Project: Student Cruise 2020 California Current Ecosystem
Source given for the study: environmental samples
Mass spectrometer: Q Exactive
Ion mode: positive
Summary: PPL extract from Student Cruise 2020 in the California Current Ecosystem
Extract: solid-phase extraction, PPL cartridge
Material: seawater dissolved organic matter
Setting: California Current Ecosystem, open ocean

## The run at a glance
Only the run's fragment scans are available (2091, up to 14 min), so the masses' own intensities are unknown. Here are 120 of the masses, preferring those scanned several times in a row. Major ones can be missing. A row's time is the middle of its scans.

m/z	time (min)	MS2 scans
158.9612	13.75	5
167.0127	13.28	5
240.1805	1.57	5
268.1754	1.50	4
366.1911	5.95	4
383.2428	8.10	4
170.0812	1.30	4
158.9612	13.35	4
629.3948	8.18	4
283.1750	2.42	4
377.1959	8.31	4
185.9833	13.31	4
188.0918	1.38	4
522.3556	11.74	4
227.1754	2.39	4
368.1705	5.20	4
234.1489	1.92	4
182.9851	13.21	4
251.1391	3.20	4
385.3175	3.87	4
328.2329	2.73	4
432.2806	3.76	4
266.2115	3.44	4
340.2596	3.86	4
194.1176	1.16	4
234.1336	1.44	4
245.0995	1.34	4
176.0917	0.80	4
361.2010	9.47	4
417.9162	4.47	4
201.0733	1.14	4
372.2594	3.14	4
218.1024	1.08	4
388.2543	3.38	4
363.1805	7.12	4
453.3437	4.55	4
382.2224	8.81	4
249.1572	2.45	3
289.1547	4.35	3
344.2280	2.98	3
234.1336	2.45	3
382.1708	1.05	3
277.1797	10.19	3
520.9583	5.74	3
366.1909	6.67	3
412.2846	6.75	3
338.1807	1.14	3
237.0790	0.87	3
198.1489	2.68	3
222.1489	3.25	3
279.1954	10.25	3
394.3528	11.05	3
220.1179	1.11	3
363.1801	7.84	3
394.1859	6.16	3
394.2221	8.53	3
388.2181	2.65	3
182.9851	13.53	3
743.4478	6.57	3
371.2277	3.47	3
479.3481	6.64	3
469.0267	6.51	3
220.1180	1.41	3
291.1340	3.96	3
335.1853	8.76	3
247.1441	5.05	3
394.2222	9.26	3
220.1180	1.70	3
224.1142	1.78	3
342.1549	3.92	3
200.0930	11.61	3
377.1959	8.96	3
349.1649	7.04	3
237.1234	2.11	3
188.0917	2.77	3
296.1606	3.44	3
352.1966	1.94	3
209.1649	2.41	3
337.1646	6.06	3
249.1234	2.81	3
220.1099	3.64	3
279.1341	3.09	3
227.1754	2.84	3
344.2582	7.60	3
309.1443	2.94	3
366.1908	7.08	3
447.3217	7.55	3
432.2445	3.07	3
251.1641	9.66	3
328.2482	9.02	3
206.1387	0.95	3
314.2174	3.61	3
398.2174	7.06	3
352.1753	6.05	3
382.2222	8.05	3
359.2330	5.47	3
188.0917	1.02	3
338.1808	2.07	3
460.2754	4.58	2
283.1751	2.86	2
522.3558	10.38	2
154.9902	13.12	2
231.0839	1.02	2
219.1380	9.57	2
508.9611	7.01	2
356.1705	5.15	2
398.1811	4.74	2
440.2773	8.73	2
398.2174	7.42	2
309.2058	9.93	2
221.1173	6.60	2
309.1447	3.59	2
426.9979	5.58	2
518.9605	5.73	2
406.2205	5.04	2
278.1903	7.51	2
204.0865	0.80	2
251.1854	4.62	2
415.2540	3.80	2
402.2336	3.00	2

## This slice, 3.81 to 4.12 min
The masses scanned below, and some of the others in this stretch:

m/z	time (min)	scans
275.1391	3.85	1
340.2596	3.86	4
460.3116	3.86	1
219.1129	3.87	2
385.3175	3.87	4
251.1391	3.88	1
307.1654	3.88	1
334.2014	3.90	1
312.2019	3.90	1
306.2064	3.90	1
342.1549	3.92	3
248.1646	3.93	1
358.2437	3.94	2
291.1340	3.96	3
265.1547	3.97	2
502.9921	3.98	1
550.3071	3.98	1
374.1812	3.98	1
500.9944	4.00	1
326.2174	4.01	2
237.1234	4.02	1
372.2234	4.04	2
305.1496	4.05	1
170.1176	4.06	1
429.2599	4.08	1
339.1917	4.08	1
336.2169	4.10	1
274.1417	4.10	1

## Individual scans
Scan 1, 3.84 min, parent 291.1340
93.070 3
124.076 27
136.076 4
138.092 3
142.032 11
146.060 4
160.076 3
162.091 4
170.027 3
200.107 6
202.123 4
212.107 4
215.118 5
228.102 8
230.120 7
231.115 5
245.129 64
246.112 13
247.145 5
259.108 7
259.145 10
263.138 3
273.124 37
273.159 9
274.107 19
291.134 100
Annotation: Composition C15H19N2O4+; not identified further.
Peaks: 93.070 = C7H9+; 124.076 = C7H10NO+; 136.076 = C8H10NO+; 138.092 = C8H12NO+; 146.060 = C9H8NO+; 160.076 = C10H10NO+; 162.091 = C10H12NO+; 200.107 = C13H14NO+ (loss of C2H5NO3); 202.123 = C13H16NO+ (loss of C2H3NO3); 212.107 = C14H14NO+ (loss of CH5NO3); 215.118 = C13H15N2O+ (loss of C2H4O3); 228.102 = C14H14NO2+ (loss of CH5NO2); 245.129 = C14H17N2O2+ (loss of CH2O2); 247.145 = C14H19N2O2+ (loss of CO2); 259.108 = C14H15N2O3+ (loss of CH4O); 273.124 = C15H17N2O3+ (loss of H2O); 274.107 = C15H16NO4+ (loss of NH3); 291.134 = C15H19N2O4+ precursor

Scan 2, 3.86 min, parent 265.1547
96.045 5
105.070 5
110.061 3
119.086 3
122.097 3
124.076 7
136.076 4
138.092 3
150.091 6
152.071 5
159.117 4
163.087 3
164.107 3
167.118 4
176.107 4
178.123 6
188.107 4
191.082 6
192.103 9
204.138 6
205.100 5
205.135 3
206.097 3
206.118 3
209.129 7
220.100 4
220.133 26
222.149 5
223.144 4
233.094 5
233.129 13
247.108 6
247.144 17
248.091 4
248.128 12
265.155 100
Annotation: Composition C14H21N2O3+; not identified further.
Peaks: 96.045 = C5H6NO+; 105.070 = C8H9+; 110.061 = C6H8NO+; 119.086 = C9H11+; 122.097 = C8H12N+; 124.076 = C7H10NO+; 136.076 = C8H10NO+; 138.092 = C8H12NO+; 150.091 = C9H12NO+; 152.071 = C8H10NO2+; 159.117 = C12H15+; 163.087 = C9H11N2O+; 164.107 = C10H14NO+; 167.118 = C9H15N2O+ (loss of C5H6O2); 176.107 = C11H14NO+ (loss of C3H7NO2); 178.123 = C11H16NO+ (loss of C3H5NO2); 188.107 = C12H14NO+ (loss of C2H7NO2); 191.082 = C10H11N2O2+ (loss of C4H10O); 192.103 = C11H14NO2+ (loss of C3H7NO); 204.138 = C13H18NO+ (loss of CH3NO2); 205.135 = C12H17N2O+ (loss of C2H4O2); 206.118 = C12H16NO2+ (loss of C2H5NO); 209.129 = C11H17N2O2+ (loss of C3H4O); 220.133 = C13H18NO2+ (loss of CH3NO); 222.149 = C13H20NO2+ (loss of HNCO); 223.144 = C12H19N2O2+ (loss of C2H2O); 233.129 = C13H17N2O2+ (loss of CH4O); 247.144 = C14H19N2O2+ (loss of H2O); 248.128 = C14H18NO3+ (loss of NH3); 265.155 = C14H21N2O3+ precursor

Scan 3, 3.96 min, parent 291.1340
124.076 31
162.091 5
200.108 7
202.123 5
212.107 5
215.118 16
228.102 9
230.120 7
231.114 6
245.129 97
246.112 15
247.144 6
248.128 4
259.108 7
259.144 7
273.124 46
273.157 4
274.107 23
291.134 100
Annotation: Composition C15H19N2O4+; not identified further.
Peaks: 124.076 = C7H10NO+; 162.091 = C10H12NO+; 200.108 = C13H14NO+ (loss of C2H5NO3); 202.123 = C13H16NO+ (loss of C2H3NO3); 212.107 = C14H14NO+ (loss of CH5NO3); 215.118 = C13H15N2O+ (loss of C2H4O3); 228.102 = C14H14NO2+ (loss of CH5NO2); 231.114 = C13H15N2O2+ (loss of C2H4O2); 245.129 = C14H17N2O2+ (loss of CH2O2); 246.112 = C14H16NO3+ (loss of CH3NO); 247.144 = C14H19N2O2+ (loss of CO2); 248.128 = C14H18NO3+ (loss of HNCO); 259.108 = C14H15N2O3+ (loss of CH4O); 273.124 = C15H17N2O3+ (loss of H2O); 274.107 = C15H16NO4+ (loss of NH3); 291.134 = C15H19N2O4+ precursor

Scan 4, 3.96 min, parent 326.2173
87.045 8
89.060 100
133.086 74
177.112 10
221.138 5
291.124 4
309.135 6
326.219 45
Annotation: Ion C14H32NO7+, likely [M+NH4]+ of C14H28O7; structure open.
Chance of each structure: 21-Crown-7, C1COCCOCCOCCOCCOCCOCCO1 as [M+NH4]+, p=45%; C=COCCOCCOCCOCCOCCOCCO as [M+NH4]+, p=12%; 2-methyl-1,3,6,9,12,15,18-heptaoxacycloicosane, CC1OCCOCCOCCOCCOCCOCCO1 as [M+NH4]+, p=7%; NCCOCCOCCOCCOCCOCCOCCO as [M+H]+, p=3%; none of these, p=33%
Peaks: 87.045 = C4H7O2+; 89.060 = C4H9O2+; 177.112 = C8H17O4+; 326.219 = C14H32NO7+ precursor

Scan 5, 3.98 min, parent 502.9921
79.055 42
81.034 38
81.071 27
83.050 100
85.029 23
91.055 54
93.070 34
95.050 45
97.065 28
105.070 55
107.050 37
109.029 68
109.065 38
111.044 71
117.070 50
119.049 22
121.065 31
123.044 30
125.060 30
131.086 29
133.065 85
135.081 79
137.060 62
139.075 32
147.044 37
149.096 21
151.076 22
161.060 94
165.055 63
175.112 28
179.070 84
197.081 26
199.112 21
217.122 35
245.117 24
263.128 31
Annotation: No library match. Candidate ion formulas, none certain: C17H11O18+ 0.18. By mass alone: 149.096 C10H13O+, 135.081 C9H11O+, 131.086 C10H11+, 125.060 C7H9O2+, 123.044 C7H7O2+, 121.065 C8H9O+, 117.070 C9H9+, 111.044 C6H7O2+, 109.065 C7H9O+, 109.029 C6H5O2+, 107.050 C7H7O+, 105.070 C8H9+, 97.065 C6H9O+, 95.050 C6H7O+, 93.070 C7H9+, 91.055 C7H7+, 85.029 C4H5O2+, 83.050 C5H7O+, 81.071 C6H9+, 81.034 C5H5O+, 79.055 C6H7+.

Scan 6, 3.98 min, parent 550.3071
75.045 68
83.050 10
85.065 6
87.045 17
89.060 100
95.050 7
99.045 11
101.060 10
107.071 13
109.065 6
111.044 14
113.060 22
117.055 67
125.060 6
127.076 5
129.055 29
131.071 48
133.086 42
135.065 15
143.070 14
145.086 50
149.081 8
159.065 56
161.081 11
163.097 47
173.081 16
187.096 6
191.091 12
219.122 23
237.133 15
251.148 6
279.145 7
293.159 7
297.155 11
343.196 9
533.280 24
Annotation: Ion C22H48NO14+, likely [M+NH4]+ of C22H44O14; structure open.
Peaks: 75.045 = C3H7O2+; 83.050 = C5H7O+; 85.065 = C5H9O+; 87.045 = C4H7O2+; 89.060 = C4H9O2+; 95.050 = C6H7O+; 99.045 = C5H7O2+; 101.060 = C5H9O2+; 107.071 = C4H11O3+; 109.065 = C7H9O+; 111.044 = C6H7O2+; 113.060 = C6H9O2+; 117.055 = C5H9O3+; 125.060 = C7H9O2+; 127.076 = C7H11O2+; 129.055 = C6H9O3+; 131.071 = C6H11O3+; 135.065 = C5H11O4+; 143.070 = C7H11O3+; 145.086 = C7H13O3+; 149.081 = C6H13O4+; 159.065 = C7H11O4+; 161.081 = C7H13O4+; 163.097 = C7H15O4+; 173.081 = C8H13O4+; 191.091 = C8H15O5+; 219.122 = C10H19O5+; 237.133 = C10H21O6+; 279.145 = C12H23O7+; 297.155 = C12H25O8+; 343.196 = C14H31O9+

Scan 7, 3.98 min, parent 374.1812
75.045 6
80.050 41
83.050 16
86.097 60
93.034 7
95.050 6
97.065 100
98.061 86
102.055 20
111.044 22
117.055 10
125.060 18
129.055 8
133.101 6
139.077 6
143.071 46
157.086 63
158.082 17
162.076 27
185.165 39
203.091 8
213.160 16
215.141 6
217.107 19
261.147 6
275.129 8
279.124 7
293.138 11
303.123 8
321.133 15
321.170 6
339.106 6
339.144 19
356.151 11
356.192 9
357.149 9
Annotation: Best ion formula, uncertain: C17H28NO8+.
Peaks: 75.045 = C3H7O2+; 83.050 = C5H7O+; 93.034 = C6H5O+; 95.050 = C6H7O+; 97.065 = C6H9O+; 111.044 = C6H7O2+; 117.055 = C5H9O3+; 125.060 = C7H9O2+; 129.055 = C6H9O3+; 139.077 = C8H11O2+; 143.071 = C7H11O3+; 157.086 = C8H13O3+; 158.082 = C7H12NO3+; 162.076 = C6H12NO4+; 203.091 = C9H15O5+; 217.107 = C10H17O5+; 275.129 = C16H19O4+; 279.124 = C15H19O5+; 293.138 = C16H21O5+; 303.123 = C17H19O5+; 321.133 = C17H21O6+ (loss of 2 H2O + NH3); 339.144 = C17H23O7+ (loss of H2O + NH3)

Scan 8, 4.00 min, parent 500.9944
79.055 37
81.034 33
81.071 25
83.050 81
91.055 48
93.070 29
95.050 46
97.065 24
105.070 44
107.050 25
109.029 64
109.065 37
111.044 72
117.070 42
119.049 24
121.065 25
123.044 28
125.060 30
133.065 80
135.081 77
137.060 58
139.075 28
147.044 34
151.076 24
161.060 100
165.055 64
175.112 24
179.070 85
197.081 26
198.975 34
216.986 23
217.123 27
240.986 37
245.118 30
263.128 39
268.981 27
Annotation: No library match. Formula: undetermined. By mass alone: 135.081 C9H11O+, 125.060 C7H9O2+, 123.044 C7H7O2+, 121.065 C8H9O+, 117.070 C9H9+, 111.044 C6H7O2+, 109.065 C7H9O+, 109.029 C6H5O2+, 107.050 C7H7O+, 105.070 C8H9+, 97.065 C6H9O+, 95.050 C6H7O+, 93.070 C7H9+, 91.055 C7H7+, 83.050 C5H7O+, 81.071 C6H9+, 81.034 C5H5O+, 79.055 C6H7+.

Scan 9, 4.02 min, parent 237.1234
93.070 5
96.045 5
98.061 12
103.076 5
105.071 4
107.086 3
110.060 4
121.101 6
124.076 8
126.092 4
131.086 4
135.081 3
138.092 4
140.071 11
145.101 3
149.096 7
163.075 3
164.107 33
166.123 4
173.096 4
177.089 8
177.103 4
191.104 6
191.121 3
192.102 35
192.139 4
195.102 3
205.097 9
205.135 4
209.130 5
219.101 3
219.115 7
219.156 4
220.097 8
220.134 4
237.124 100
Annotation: Composition C12H17N2O3+; not identified further.
Peaks: 93.070 = C7H9+; 96.045 = C5H6NO+; 98.061 = C5H8NO+; 103.076 = C5H11O2+; 105.071 = C8H9+; 107.086 = C8H11+; 110.060 = C6H8NO+; 121.101 = C9H13+; 124.076 = C7H10NO+; 126.092 = C7H12NO+; 131.086 = C10H11+; 135.081 = C9H11O+; 138.092 = C8H12NO+ (loss of C4H5NO2); 140.071 = C7H10NO2+ (loss of C5H7NO); 145.101 = C11H13+ (loss of CH4N2O3); 149.096 = C10H13O+ (loss of C2H4N2O2); 163.075 = C10H11O2+ (loss of C2H6N2O); 164.107 = C10H14NO+ (loss of C2H3NO2); 166.123 = C10H16NO+ (loss of C2HNO2); 177.103 = C10H13N2O+ (loss of C2H4O2); 192.102 = C11H14NO2+ (loss of CH3NO); 195.102 = C11H15O3+ (loss of CH2N2); 205.097 = C11H13N2O2+ (loss of CH4O); 209.130 = C11H17N2O2+ (loss of CO); 220.097 = C12H14NO3+ (loss of NH3); 237.124 = C12H17N2O3+ precursor

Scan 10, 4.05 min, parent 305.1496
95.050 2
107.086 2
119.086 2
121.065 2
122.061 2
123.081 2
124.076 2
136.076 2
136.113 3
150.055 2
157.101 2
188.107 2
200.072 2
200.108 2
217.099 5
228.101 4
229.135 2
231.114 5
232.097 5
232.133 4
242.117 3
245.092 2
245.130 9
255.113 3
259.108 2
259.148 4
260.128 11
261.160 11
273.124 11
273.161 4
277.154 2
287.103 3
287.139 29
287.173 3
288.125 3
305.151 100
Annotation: Composition C16H21N2O4+; not identified further.
Peaks: 95.050 = C6H7O+; 107.086 = C8H11+; 119.086 = C9H11+; 121.065 = C8H9O+; 122.061 = C7H8NO+; 123.081 = C8H11O+; 124.076 = C7H10NO+; 136.076 = C8H10NO+; 136.113 = C9H14N+; 150.055 = C8H8NO2+; 157.101 = C12H13+; 188.107 = C12H14NO+; 200.072 = C12H10NO2+; 200.108 = C13H14NO+; 217.099 = C12H13N2O2+ (loss of C4H8O2); 229.135 = C14H17N2O+ (loss of C2H4O3); 231.114 = C13H15N2O2+ (loss of C3H6O2); 232.097 = C13H14NO3+ (loss of C3H7NO); 232.133 = C14H18NO2+ (loss of C2H3NO2); 242.117 = C15H16NO2+ (loss of CH5NO2); 245.092 = C13H13N2O3+ (loss of C3H8O); 245.130 = C14H17N2O2+ (loss of C2H4O2); 255.113 = C15H15N2O2+; 259.108 = C14H15N2O3+ (loss of C2H6O); 260.128 = C15H18NO3+ (loss of CH3NO); 261.160 = C15H21N2O2+ (loss of CO2); 273.124 = C15H17N2O3+ (loss of CH4O); 287.139 = C16H19N2O3+ (loss of H2O); 288.125 = C16H18NO4+ (loss of NH3); 305.151 = C16H21N2O4+ precursor

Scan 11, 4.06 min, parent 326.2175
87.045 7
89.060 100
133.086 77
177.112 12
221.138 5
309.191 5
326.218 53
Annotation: Ion C14H32NO7+, likely [M+NH4]+ of C14H28O7; structure open.
Chance of each structure: 21-Crown-7, C1COCCOCCOCCOCCOCCOCCO1 as [M+NH4]+, p=45%; C=COCCOCCOCCOCCOCCOCCO as [M+NH4]+, p=12%; 2-methyl-1,3,6,9,12,15,18-heptaoxacycloicosane, CC1OCCOCCOCCOCCOCCOCCO1 as [M+NH4]+, p=7%; NCCOCCOCCOCCOCCOCCOCCO as [M+H]+, p=3%; none of these, p=33%
Peaks: 87.045 = C4H7O2+; 89.060 = C4H9O2+; 177.112 = C8H17O4+; 221.138 = C10H21O5+; 309.191 = C14H29O7+ (loss of NH3); 326.218 = C14H32NO7+ precursor

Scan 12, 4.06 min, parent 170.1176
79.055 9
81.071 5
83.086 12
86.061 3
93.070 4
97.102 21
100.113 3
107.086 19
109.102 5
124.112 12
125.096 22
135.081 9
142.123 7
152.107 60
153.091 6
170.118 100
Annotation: Composition C9H16NO2+; not identified further.
Chance of each structure for C9H17NO3 [M+H-H2O]+: 9-amino-9-oxononanoic acid, NC(=O)CCCCCCCC(=O)O, p=10%; none of these, p=90%
Peaks: 79.055 = C6H7+ (loss of C3H9NO2); 81.071 = C6H9+ (loss of C3H7NO2); 83.086 = C6H11+ (loss of C3H5NO2); 86.061 = C4H8NO+ (loss of C5H8O); 93.070 = C7H9+ (loss of C2H7NO2); 97.102 = C7H13+ (loss of C2H3NO2); 100.113 = C6H14N+ (loss of C3H2O2); 107.086 = C8H11+ (loss of CH5NO2); 109.102 = C8H13+ (loss of CH3NO2); 124.112 = C8H14N+ (loss of CH2O2); 125.096 = C8H13O+ (loss of CH3NO); 135.081 = C9H11O+ (loss of H2O + NH3); 142.123 = C8H16NO+ (loss of CO); 152.107 = C9H14NO+ (loss of H2O); 153.091 = C9H13O2+ (loss of NH3); 170.118 = C9H16NO2+ precursor

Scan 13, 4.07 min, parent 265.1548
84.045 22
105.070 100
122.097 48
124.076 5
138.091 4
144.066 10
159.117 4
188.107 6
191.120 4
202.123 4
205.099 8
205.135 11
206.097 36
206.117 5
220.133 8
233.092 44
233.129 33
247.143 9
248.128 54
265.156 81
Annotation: Composition C14H21N2O3+; not identified further.
Peaks: 84.045 = C4H6NO+; 105.070 = C8H9+; 122.097 = C8H12N+; 124.076 = C7H10NO+; 138.091 = C8H12NO+; 144.066 = C6H10NO3+; 159.117 = C12H15+; 188.107 = C12H14NO+ (loss of C2H7NO2); 202.123 = C13H16NO+ (loss of CH5NO2); 206.117 = C12H16NO2+ (loss of C2H5NO); 220.133 = C13H18NO2+ (loss of CH3NO); 233.129 = C13H17N2O2+ (loss of CH4O); 248.128 = C14H18NO3+ (loss of NH3); 265.156 = C14H21N2O3+ precursor

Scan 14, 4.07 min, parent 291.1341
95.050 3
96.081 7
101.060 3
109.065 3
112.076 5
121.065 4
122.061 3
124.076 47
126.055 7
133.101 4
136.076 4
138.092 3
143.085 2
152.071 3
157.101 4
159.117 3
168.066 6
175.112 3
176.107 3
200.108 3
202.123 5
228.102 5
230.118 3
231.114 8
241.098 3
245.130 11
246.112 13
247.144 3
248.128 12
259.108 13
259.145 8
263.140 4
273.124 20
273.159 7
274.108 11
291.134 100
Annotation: Composition C15H19N2O4+; not identified further.
Peaks: 95.050 = C6H7O+; 96.081 = C6H10N+; 101.060 = C5H9O2+; 109.065 = C7H9O+; 112.076 = C6H10NO+; 121.065 = C8H9O+; 122.061 = C7H8NO+; 124.076 = C7H10NO+; 126.055 = C6H8NO2+; 136.076 = C8H10NO+; 138.092 = C8H12NO+; 152.071 = C8H10NO2+; 157.101 = C12H13+; 159.117 = C12H15+; 168.066 = C8H10NO3+; 175.112 = C12H15O+; 176.107 = C11H14NO+; 200.108 = C13H14NO+ (loss of C2H5NO3); 202.123 = C13H16NO+ (loss of C2H3NO3); 228.102 = C14H14NO2+ (loss of CH5NO2); 230.118 = C14H16NO2+ (loss of CH3NO2); 231.114 = C13H15N2O2+ (loss of C2H4O2); 241.098 = C14H13N2O2+; 245.130 = C14H17N2O2+ (loss of CH2O2); 246.112 = C14H16NO3+ (loss of CH3NO); 247.144 = C14H19N2O2+ (loss of CO2); 248.128 = C14H18NO3+ (loss of HNCO); 259.108 = C14H15N2O3+ (loss of CH4O); 263.140 = C14H19N2O3+ (loss of CO); 273.124 = C15H17N2O3+ (loss of H2O); 274.108 = C15H16NO4+ (loss of NH3); 291.134 = C15H19N2O4+ precursor

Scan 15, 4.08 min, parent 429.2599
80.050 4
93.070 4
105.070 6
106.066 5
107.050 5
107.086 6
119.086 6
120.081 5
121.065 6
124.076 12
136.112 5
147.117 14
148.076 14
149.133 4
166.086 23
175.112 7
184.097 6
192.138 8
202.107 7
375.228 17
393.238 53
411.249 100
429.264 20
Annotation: Ion C21H37N2O7+, likely [M+H]+ of C21H36N2O7; structure open.
Peaks: 80.050 = C5H6N+; 93.070 = C7H9+; 105.070 = C8H9+; 106.066 = C7H8N+; 107.050 = C7H7O+; 107.086 = C8H11+; 119.086 = C9H11+; 120.081 = C8H10N+; 121.065 = C8H9O+; 124.076 = C7H10NO+; 136.112 = C9H14N+; 147.117 = C11H15+; 148.076 = C9H10NO+; 149.133 = C11H17+; 166.086 = C9H12NO2+; 175.112 = C12H15O+; 184.097 = C9H14NO3+; 192.138 = C12H18NO+; 202.107 = C9H16NO4+; 375.228 = C21H31N2O4+ (loss of 3 H2O); 393.238 = C21H33N2O5+ (loss of 2 H2O); 411.249 = C21H35N2O6+ (loss of H2O); 429.264 = C21H37N2O7+ precursor

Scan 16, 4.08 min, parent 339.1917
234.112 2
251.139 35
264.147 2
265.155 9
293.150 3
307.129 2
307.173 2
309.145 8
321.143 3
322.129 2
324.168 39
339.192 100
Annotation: Best ion formula, uncertain: C17H27N2O5+.
Peaks: 234.112 = C13H16NO3+; 251.139 = C13H19N2O3+ (loss of C4H8O2); 265.155 = C14H21N2O3+ (loss of C3H6O2); 293.150 = C15H21N2O4+ (loss of C2H6O); 309.145 = C15H21N2O5+ (loss of C2H6); 324.168 = C16H24N2O5+•; 339.192 = C17H27N2O5+ precursor

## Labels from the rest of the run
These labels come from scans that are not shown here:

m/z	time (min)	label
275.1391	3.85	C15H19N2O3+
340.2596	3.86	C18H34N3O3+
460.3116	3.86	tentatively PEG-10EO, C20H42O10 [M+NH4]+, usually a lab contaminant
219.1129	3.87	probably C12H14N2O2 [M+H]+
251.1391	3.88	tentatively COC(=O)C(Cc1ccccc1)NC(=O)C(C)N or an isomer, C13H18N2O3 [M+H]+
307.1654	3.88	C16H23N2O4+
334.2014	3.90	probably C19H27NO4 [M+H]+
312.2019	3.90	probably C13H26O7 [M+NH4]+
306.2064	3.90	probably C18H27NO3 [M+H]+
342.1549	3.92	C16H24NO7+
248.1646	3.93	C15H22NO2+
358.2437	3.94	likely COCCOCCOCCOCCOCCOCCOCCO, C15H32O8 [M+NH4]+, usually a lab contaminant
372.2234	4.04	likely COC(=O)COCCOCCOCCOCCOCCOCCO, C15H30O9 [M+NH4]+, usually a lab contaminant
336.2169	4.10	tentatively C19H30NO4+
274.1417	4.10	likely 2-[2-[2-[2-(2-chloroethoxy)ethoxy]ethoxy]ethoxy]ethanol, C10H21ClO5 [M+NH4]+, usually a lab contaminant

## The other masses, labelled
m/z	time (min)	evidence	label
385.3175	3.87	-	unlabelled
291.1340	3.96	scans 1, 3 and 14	C15H19N2O4+
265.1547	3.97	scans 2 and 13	C14H21N2O3+
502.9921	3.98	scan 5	unlabelled
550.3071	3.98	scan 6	probably C22H44O14 [M+NH4]+
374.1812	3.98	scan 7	tentatively C17H28NO8+
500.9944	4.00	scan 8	unlabelled
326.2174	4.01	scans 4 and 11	probably C14H28O7 [M+NH4]+, in a PEG-type series, so probably a contaminant
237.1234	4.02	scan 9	C12H17N2O3+
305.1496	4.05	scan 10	C16H21N2O4+
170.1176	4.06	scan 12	C9H16NO2+
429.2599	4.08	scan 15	probably C21H36N2O7 [M+H]+
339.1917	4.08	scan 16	tentatively C17H27N2O5+